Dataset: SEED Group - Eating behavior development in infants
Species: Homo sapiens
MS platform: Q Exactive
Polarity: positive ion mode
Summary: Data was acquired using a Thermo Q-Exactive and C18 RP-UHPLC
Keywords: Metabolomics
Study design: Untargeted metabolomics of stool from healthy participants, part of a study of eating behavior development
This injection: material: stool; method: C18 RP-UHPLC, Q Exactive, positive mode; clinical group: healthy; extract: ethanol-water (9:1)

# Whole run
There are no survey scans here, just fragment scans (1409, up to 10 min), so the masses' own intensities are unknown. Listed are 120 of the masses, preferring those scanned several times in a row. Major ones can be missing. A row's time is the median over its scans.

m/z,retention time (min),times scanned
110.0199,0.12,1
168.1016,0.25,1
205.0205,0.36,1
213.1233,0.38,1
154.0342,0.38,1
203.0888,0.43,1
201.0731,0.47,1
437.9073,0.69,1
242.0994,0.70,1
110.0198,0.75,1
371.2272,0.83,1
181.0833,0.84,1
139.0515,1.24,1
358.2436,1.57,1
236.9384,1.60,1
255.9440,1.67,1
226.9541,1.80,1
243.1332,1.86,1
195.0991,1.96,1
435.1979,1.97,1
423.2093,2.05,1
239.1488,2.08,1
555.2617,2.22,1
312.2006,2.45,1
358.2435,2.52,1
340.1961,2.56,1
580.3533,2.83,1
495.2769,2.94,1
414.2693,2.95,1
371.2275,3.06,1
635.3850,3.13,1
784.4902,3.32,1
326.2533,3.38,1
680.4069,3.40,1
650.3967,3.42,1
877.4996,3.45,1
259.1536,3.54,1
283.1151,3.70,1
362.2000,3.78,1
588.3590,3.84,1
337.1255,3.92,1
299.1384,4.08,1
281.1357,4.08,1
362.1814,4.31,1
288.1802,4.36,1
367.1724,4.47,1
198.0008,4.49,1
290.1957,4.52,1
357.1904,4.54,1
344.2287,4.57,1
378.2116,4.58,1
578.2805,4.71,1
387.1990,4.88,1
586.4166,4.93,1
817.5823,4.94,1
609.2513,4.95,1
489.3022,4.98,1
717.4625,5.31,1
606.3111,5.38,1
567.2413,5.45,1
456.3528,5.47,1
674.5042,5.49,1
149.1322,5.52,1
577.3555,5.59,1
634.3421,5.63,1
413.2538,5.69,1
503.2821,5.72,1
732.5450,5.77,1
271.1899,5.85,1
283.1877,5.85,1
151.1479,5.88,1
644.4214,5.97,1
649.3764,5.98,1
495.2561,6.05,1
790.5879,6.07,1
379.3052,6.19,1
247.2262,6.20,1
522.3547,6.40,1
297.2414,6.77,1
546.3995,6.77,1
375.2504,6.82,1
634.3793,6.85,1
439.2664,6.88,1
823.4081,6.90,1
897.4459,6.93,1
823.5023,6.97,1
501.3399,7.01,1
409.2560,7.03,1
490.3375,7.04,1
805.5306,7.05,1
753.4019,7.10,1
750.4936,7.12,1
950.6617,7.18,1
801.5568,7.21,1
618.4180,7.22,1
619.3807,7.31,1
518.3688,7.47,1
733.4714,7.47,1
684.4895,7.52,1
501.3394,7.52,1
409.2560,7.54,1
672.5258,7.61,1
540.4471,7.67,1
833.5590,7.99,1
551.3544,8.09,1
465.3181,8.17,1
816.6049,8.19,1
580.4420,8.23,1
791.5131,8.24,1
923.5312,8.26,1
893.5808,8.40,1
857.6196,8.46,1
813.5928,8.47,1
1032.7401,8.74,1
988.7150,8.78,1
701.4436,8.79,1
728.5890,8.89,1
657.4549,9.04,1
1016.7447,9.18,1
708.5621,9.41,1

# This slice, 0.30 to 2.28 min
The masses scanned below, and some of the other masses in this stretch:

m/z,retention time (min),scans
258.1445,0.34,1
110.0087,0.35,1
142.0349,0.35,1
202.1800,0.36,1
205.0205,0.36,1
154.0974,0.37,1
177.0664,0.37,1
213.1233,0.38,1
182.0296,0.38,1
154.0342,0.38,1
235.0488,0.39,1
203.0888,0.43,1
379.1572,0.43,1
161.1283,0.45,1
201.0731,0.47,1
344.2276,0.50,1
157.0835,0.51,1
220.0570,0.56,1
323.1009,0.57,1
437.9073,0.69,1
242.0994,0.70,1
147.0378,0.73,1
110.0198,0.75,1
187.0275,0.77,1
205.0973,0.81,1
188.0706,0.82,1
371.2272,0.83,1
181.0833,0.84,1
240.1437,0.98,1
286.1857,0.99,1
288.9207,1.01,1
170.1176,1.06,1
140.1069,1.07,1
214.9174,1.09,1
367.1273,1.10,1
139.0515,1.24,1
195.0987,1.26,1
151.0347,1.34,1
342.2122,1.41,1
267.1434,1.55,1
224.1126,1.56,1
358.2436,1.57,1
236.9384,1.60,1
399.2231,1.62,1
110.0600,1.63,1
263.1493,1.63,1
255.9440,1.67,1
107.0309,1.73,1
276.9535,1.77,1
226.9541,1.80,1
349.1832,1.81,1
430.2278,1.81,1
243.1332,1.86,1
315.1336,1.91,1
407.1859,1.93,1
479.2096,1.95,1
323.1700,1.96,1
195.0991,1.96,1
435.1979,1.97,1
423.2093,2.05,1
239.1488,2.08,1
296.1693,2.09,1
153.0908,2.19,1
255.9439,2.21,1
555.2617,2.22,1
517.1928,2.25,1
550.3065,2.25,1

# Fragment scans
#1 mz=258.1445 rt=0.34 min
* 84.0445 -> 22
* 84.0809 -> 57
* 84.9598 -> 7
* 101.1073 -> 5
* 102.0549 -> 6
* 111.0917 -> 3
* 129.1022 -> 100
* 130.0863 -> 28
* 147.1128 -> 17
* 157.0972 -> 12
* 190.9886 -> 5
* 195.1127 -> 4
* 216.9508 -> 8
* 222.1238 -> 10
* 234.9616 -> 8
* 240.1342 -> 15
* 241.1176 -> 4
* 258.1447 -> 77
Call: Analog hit: a known compound | NC(CCCCNC(=O)CCC(N)C(=O)O)C(=O)O | [M+H]+ | delta -18.0106 | -H2O. That gives C11H20N3O4+. The formula is firmer than the structure.
Peaks: 258.1447 = C11H20N3O4+ precursor; 241.1176 = C11H17N2O4+ loss of NH3; 240.1342 = C11H18N3O3+ loss of H2O; 195.1127 = C10H15N2O2+ loss of CH5NO2; 147.1128 = C6H15N2O2+; 130.0863 = C6H12NO2+; 129.1022 = C6H13N2O+; 111.0917 = C6H11N2+; 102.0549 = C4H8NO2+; 101.1073 = C5H13N2+; 84.0809 = C5H10N+; 84.0445 = C4H6NO+

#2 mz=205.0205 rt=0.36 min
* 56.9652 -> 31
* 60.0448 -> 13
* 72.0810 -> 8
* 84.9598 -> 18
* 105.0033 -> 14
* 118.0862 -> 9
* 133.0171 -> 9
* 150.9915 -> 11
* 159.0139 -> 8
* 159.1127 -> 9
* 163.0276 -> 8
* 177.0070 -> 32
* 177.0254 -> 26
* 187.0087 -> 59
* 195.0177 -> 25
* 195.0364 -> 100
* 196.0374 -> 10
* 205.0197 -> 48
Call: Losses from the precursor: H2O to 187.0087, CO to 177.0254.

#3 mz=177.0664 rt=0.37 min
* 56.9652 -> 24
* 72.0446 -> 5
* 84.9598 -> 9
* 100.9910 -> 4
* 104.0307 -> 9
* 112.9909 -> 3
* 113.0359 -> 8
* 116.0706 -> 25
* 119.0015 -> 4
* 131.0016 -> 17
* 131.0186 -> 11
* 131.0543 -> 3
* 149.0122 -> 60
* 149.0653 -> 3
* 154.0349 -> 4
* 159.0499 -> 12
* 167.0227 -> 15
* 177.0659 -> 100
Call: Unknown.

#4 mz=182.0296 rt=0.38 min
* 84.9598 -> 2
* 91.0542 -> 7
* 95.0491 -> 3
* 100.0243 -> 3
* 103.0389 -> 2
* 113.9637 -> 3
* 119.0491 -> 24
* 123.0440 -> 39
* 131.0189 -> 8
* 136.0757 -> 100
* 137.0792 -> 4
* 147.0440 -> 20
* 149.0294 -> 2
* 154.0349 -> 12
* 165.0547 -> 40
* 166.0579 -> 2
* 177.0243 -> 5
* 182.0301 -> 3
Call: Losses from the precursor: CO to 154.0349.

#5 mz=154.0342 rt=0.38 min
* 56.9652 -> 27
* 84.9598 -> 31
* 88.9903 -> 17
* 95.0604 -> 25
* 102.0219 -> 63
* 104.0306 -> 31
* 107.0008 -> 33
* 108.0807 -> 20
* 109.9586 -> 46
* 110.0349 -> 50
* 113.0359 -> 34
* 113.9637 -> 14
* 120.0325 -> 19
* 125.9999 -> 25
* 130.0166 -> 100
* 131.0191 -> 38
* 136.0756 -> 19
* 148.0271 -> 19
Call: Low-mass fragments fit 110.0349 C4H4N3O+.

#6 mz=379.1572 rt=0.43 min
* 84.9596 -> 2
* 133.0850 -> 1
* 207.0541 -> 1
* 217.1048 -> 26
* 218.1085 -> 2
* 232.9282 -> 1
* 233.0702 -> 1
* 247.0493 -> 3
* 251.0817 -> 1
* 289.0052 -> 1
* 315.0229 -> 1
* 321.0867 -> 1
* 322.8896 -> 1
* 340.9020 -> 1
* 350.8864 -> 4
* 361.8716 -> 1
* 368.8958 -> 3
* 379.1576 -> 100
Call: Ion formula probably C14H28NaO10+.
Peaks: 379.1576 = C14H28NaO10+ precursor; 217.1048 = C8H18NaO5+

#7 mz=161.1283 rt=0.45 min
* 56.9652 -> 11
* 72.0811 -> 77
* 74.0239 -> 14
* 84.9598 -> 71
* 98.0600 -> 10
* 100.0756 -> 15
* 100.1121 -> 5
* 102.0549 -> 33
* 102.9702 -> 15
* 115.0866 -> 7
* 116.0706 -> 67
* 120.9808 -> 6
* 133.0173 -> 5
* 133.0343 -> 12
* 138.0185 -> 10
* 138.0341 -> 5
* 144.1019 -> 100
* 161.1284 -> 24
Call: Ion formula C7H17N2O2+; adduct and structure open.
Peaks: 161.1284 = C7H17N2O2+ precursor; 144.1019 = C7H14NO2+ loss of NH3; 116.0706 = C5H10NO2+ loss of C2H7N; 115.0866 = C5H11N2O+ loss of C2H6O; 102.0549 = C4H8NO2+ loss of C3H9N; 100.1121 = C6H14N+ loss of CH3NO2; 100.0756 = C5H10NO+ loss of C2H7NO; 98.0600 = C5H8NO+; 74.0239 = C2H4NO2+ loss of C5H13N; 72.0811 = C4H10N+ loss of C3H7NO2

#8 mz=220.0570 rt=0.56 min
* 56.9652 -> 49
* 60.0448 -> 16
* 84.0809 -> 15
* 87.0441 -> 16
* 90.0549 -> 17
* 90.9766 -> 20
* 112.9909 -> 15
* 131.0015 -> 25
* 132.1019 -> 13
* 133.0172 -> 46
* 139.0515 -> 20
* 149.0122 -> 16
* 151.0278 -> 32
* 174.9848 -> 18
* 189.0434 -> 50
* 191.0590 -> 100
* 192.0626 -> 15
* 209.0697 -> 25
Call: Low-mass fragments fit 90.0549 C3H8NO2+, 87.0441 C4H7O2+, 84.0809 C5H10N+, 60.0448 C2H6NO+.

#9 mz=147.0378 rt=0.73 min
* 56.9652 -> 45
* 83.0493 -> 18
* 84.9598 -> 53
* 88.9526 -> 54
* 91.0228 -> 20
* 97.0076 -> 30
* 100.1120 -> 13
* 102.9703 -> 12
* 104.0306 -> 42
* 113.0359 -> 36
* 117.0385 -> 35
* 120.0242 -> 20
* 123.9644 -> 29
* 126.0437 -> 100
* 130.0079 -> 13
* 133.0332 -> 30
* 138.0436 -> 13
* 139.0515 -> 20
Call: Not annotated.

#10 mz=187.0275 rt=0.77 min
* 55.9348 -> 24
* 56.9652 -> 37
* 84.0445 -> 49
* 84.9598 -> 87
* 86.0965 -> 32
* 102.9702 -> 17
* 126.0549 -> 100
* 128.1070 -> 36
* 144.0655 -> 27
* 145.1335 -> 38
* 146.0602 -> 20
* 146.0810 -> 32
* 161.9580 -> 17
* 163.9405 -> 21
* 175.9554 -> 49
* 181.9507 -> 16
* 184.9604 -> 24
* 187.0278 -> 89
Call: Low-mass fragments fit 126.0549 C6H8NO2+, 84.0445 C4H6NO+. Often a marker: 84.0445 (glutamate or glutamine fragment); isomers are possible.

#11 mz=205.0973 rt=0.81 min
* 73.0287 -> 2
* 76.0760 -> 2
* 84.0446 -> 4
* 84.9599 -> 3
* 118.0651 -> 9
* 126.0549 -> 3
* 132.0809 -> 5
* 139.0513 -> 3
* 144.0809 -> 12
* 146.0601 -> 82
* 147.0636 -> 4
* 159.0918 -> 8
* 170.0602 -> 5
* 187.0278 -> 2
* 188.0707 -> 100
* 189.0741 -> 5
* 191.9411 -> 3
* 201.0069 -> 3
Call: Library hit: Tryptophan; C11H12N2O2; [M+H]+; NC(Cc1c[nH]c2ccccc12)C(=O)O. Ambiguous: O=C(O)CNCc1c[nH]c2ccccc12 fits too.
Peaks: 188.0707 = C11H10NO2+ loss of NH3; 170.0602 = C11H8NO+ loss of H2O + NH3; 159.0918 = C10H11N2+ loss of CH2O2; 146.0601 = C9H8NO+ loss of C2H5NO; 144.0809 = C10H10N+ loss of CH3NO2; 132.0809 = C9H10N+ loss of C2H3NO2; 118.0651 = C8H8N+ loss of C3H5NO2

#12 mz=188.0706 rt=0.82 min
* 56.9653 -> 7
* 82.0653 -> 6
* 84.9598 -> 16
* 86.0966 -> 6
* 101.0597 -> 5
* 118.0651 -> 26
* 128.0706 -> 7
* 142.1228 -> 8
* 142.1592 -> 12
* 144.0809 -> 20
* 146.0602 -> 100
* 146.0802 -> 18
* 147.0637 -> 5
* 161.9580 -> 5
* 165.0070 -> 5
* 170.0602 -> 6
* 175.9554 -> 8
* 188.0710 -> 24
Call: Elutes with scan 11, and together they fit one molecule, C11H12N2O2, as [M+H]+ there and [M+H-NH3]+ here. The ion is then C11H10NO2+.
Peaks: 188.0710 = C11H10NO2+ precursor; 170.0602 = C11H8NO+ loss of H2O; 146.0602 = C9H8NO+ loss of C2H2O; 144.0809 = C10H10N+ loss of CO2; 118.0651 = C8H8N+ loss of C3H2O2

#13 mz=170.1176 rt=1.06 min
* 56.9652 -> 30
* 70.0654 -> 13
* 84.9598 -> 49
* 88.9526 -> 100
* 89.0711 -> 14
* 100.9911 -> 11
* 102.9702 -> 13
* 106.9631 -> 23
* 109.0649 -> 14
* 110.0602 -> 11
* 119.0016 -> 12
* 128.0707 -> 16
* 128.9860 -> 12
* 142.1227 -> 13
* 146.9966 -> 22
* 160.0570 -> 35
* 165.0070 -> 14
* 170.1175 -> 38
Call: Ion formula probably C9H16NO2+. Much of the strong signal is not assigned to this ion.

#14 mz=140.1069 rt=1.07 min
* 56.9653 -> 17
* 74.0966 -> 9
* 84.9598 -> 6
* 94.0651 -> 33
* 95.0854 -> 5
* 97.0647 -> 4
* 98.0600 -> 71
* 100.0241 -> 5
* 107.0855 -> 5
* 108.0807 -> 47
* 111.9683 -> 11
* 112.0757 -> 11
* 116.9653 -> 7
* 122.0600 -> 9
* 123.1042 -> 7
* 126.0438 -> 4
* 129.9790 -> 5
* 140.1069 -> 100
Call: Ion C8H14NO+, likely [M+H]+ of C8H13NO; structure open.
Peaks: 140.1069 = C8H14NO+ precursor; 112.0757 = C6H10NO+ loss of C2H4; 108.0807 = C7H10N+ loss of CH4O; 98.0600 = C5H8NO+ loss of C3H6; 97.0647 = C6H9O+ loss of C2H5N; 95.0854 = C7H11+ loss of CH3NO; 94.0651 = C6H8N+ loss of C2H6O; 74.0966 = C4H12N+ loss of C4H2O

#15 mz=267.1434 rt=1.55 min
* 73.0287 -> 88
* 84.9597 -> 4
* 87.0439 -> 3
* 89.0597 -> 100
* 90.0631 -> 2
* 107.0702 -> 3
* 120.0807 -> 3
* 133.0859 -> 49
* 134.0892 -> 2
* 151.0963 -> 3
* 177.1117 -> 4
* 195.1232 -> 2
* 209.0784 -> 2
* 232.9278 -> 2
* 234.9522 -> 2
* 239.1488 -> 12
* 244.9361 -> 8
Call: Ion C11H23O7+, likely [M+H]+ of C11H22O7; structure open.
Candidates for C11H22O7 [M+H]+, with the chance of each: O=COCCOCCOCCOCCOCCO (in silico) 22%; not listed 78%
Peaks: 239.1488 = C10H23O6+ loss of CO; 89.0597 = C4H9O2+; 73.0287 = C3H5O2+

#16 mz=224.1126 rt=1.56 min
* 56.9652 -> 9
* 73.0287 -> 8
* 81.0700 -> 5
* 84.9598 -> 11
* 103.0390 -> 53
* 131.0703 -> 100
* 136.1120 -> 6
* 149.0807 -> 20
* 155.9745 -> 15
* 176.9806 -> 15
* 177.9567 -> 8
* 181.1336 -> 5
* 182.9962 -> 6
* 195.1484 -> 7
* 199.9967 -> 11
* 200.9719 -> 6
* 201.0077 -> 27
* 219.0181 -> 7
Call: Ion C8H18NO6+, likely [M+NH4]+ of C8H14O6; structure open. Class: Carboxylic acids and derivatives.
Peaks: 149.0807 = C6H13O4+ loss of C2H5NO2; 131.0703 = C6H11O3+ loss of C2H7NO3; 103.0390 = C4H7O3+; 81.0700 = C6H9+; 73.0287 = C3H5O2+

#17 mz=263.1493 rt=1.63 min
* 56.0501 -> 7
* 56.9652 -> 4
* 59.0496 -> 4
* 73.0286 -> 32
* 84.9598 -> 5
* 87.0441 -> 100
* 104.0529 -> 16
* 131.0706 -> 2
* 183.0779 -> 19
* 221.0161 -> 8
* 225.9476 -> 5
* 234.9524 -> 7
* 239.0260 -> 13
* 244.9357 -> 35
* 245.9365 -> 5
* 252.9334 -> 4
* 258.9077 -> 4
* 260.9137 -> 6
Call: Ion formula probably C12H23O6+.
Peaks: 87.0441 = C4H7O2+; 73.0286 = C3H5O2+

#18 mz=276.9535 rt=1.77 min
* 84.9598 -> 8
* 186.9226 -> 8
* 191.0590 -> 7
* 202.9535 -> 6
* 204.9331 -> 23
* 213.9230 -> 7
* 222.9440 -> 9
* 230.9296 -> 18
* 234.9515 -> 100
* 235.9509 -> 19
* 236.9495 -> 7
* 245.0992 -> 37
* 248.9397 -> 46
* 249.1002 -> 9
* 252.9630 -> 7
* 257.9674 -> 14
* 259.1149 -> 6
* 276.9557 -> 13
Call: Reads as inorganic or metal-containing ion.

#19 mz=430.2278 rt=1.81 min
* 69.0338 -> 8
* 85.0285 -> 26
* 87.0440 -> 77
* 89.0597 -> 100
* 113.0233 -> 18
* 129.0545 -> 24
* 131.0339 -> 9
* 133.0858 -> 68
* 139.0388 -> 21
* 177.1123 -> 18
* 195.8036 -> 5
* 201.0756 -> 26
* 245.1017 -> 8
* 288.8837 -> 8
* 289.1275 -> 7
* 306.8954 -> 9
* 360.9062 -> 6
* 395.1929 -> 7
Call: Ion C17H36NO11+, likely [M+NH4]+ of C17H32O11; structure open.
Peaks: 201.0756 = C9H13O5+; 139.0388 = C7H7O3+; 131.0339 = C5H7O4+; 129.0545 = C6H9O3+; 113.0233 = C5H5O3+; 89.0597 = C4H9O2+; 87.0440 = C4H7O2+; 85.0285 = C4H5O2+; 69.0338 = C4H5O+

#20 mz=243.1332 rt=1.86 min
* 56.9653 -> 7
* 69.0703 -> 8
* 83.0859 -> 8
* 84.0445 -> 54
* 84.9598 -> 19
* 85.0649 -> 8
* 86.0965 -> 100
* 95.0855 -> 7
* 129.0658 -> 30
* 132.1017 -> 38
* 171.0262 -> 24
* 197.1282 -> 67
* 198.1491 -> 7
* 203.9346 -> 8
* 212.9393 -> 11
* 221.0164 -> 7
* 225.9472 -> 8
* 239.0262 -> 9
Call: Ion C11H19N2O4+, likely [M+H]+ of C11H18N2O4; structure open.
Peaks: 197.1282 = C10H17N2O2+ loss of CH2O2; 132.1017 = C6H14NO2+; 129.0658 = C5H9N2O2+; 95.0855 = C7H11+; 86.0965 = C5H12N+; 85.0649 = C5H9O+; 84.0445 = C4H6NO+; 83.0859 = C6H11+; 69.0703 = C5H9+

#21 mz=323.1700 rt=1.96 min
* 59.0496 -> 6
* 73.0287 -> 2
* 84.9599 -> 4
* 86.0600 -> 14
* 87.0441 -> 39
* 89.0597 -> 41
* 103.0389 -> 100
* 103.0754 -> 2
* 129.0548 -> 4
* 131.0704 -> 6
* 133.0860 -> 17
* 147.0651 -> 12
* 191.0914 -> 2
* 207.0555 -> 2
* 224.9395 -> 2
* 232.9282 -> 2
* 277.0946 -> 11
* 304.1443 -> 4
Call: Ion formula C14H27O8+; adduct and structure open.
Candidates for C14H26O8 [M+H]+, with the chance of each: 1,4,7,10,13,16,19-heptaoxacyclohenicosan-2-one, O=C1COCCOCCOCCOCCOCCOCCO1 43%; not listed 57%
Peaks: 147.0651 = C6H11O4+; 131.0704 = C6H11O3+; 129.0548 = C6H9O3+; 103.0389 = C4H7O3+; 89.0597 = C4H9O2+; 87.0441 = C4H7O2+; 59.0496 = C3H7O+

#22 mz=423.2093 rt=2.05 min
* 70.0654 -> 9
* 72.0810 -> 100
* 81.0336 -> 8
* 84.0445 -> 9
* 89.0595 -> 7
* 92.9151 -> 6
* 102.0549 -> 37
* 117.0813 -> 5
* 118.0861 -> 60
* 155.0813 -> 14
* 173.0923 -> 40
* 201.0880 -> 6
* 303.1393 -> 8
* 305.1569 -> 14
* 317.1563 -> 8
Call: Low-mass fragments fit 173.0923 C7H13N2O3+, 155.0813 C7H11N2O2+, 118.0861 C5H12NO2+, 102.0549 C4H8NO2+, 89.0595 C4H9O2+, 84.0445 C4H6NO+, 81.0336 C5H5O+, 72.0810 C4H10N+, 70.0654 C4H8N+.

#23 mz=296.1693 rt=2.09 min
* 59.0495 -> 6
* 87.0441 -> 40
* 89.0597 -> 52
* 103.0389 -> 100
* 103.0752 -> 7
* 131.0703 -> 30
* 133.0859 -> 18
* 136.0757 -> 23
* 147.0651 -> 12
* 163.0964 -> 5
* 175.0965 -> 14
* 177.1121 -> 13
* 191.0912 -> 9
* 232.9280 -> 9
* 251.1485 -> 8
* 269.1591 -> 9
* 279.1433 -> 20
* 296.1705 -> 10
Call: Ion formula C12H26NO7+; adduct and structure open.
Peaks: 296.1705 = C12H26NO7+ precursor; 279.1433 = C12H23O7+ loss of NH3; 269.1591 = C11H25O7+ loss of HCN; 251.1485 = C11H23O6+ loss of CH3NO; 191.0912 = C8H15O5+; 175.0965 = C8H15O4+; 163.0964 = C7H15O4+; 147.0651 = C6H11O4+; 131.0703 = C6H11O3+; 103.0752 = C5H11O2+; 103.0389 = C4H7O3+; 89.0597 = C4H9O2+; 87.0441 = C4H7O2+; 59.0495 = C3H7O+

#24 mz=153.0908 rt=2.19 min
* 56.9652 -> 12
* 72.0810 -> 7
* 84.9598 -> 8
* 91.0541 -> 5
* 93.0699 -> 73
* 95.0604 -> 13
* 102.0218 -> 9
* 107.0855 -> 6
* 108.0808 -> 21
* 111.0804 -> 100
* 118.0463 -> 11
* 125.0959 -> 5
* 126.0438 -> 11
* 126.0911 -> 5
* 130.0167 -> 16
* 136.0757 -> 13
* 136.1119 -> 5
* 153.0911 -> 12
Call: Ion formula C9H13O2+; adduct and structure open.
Peaks: 153.0911 = C9H13O2+ precursor; 125.0959 = C8H13O+ loss of CO; 111.0804 = C7H11O+ loss of C2H2O; 107.0855 = C8H11+ loss of CH2O2; 93.0699 = C7H9+ loss of C2H4O2; 91.0541 = C7H7+ loss of C2H6O2

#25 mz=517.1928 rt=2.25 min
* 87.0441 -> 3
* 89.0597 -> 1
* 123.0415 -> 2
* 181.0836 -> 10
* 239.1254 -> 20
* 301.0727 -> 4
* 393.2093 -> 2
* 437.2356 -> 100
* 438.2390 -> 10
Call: Ion formula probably C18H38NaO13S+. This ion alone may not settle the call.
Peaks: 437.2356 = C18H38NaO10+ loss of SO3

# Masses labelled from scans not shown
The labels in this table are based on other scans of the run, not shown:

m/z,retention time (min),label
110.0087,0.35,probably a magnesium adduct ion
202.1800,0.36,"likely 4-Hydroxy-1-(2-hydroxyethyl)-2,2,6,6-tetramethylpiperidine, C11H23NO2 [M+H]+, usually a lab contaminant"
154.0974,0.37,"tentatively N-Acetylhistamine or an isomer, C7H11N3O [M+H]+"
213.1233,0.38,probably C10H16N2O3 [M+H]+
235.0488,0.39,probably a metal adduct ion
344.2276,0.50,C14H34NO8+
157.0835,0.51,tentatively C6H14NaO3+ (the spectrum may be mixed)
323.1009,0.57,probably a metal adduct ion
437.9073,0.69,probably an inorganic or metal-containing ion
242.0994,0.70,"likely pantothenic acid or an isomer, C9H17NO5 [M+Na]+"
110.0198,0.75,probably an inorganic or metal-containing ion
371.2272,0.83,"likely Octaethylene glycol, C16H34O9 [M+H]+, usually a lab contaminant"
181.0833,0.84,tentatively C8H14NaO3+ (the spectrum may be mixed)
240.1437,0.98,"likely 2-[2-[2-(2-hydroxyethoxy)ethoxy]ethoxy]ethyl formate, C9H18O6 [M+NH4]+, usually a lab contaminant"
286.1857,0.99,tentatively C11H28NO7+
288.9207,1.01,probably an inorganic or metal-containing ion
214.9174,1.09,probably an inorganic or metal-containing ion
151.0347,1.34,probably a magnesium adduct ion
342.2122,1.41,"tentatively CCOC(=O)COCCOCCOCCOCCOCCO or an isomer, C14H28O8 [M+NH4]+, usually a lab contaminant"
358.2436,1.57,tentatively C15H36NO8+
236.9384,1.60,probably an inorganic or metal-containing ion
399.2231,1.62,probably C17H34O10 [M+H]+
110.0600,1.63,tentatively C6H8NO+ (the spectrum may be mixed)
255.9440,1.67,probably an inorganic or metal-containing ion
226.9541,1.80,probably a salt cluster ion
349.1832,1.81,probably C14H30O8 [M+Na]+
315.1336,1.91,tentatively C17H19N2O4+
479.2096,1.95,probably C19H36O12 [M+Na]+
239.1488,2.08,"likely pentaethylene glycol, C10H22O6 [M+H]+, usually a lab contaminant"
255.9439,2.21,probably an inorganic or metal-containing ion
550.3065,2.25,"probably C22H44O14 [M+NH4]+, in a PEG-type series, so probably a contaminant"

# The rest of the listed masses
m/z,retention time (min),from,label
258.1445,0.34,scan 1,C11H20N3O4+
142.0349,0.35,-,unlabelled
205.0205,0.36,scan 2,unlabelled
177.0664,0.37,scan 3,unlabelled
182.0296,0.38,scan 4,unlabelled
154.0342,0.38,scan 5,unlabelled
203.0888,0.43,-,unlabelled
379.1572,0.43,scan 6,tentatively C14H28NaO10+
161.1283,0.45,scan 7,C7H17N2O2+
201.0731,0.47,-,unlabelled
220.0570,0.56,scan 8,unlabelled
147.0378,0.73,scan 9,unlabelled
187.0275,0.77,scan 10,unlabelled
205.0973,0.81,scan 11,"putatively Tryptophan or an isomer, C11H12N2O2 [M+H]+"
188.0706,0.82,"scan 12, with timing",probably [M+H-NH3]+ of the molecule that gives 205.0973 (putatively Tryptophan or an isomer)
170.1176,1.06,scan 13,tentatively C9H16NO2+ (the spectrum may be mixed)
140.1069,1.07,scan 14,probably C8H13NO [M+H]+
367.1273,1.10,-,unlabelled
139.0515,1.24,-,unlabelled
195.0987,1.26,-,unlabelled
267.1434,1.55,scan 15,probably C11H22O7 [M+H]+
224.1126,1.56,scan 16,probably C8H14O6 [M+NH4]+
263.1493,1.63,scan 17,tentatively C12H23O6+
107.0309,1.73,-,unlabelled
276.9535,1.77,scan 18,probably an inorganic or metal-containing ion
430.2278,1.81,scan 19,probably C17H32O11 [M+NH4]+
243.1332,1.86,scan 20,probably C11H18N2O4 [M+H]+
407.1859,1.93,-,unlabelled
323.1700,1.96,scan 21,C14H27O8+
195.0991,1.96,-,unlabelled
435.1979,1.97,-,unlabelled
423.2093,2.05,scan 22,unlabelled
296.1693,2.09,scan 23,C12H26NO7+
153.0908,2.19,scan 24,C9H13O2+
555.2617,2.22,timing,"probably [M+Na]+ of the molecule that gives 550.3065 (C22H44O14), in a PEG-type series, so probably a contaminant"
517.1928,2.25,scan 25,tentatively C18H38NaO13S+

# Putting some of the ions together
- At 0.81 min, 2 masses probably come from one molecule, putatively Tryptophan or an isomer (C11H12N2O2): 205.0973 [M+H]+ and 188.0706 [M+H-NH3]+.
- At 2.25 min, 2 masses probably come from one molecule, C22H44O14, in a PEG-type series, so probably a contaminant: 550.3065 [M+NH4]+ and 555.2617 [M+Na]+.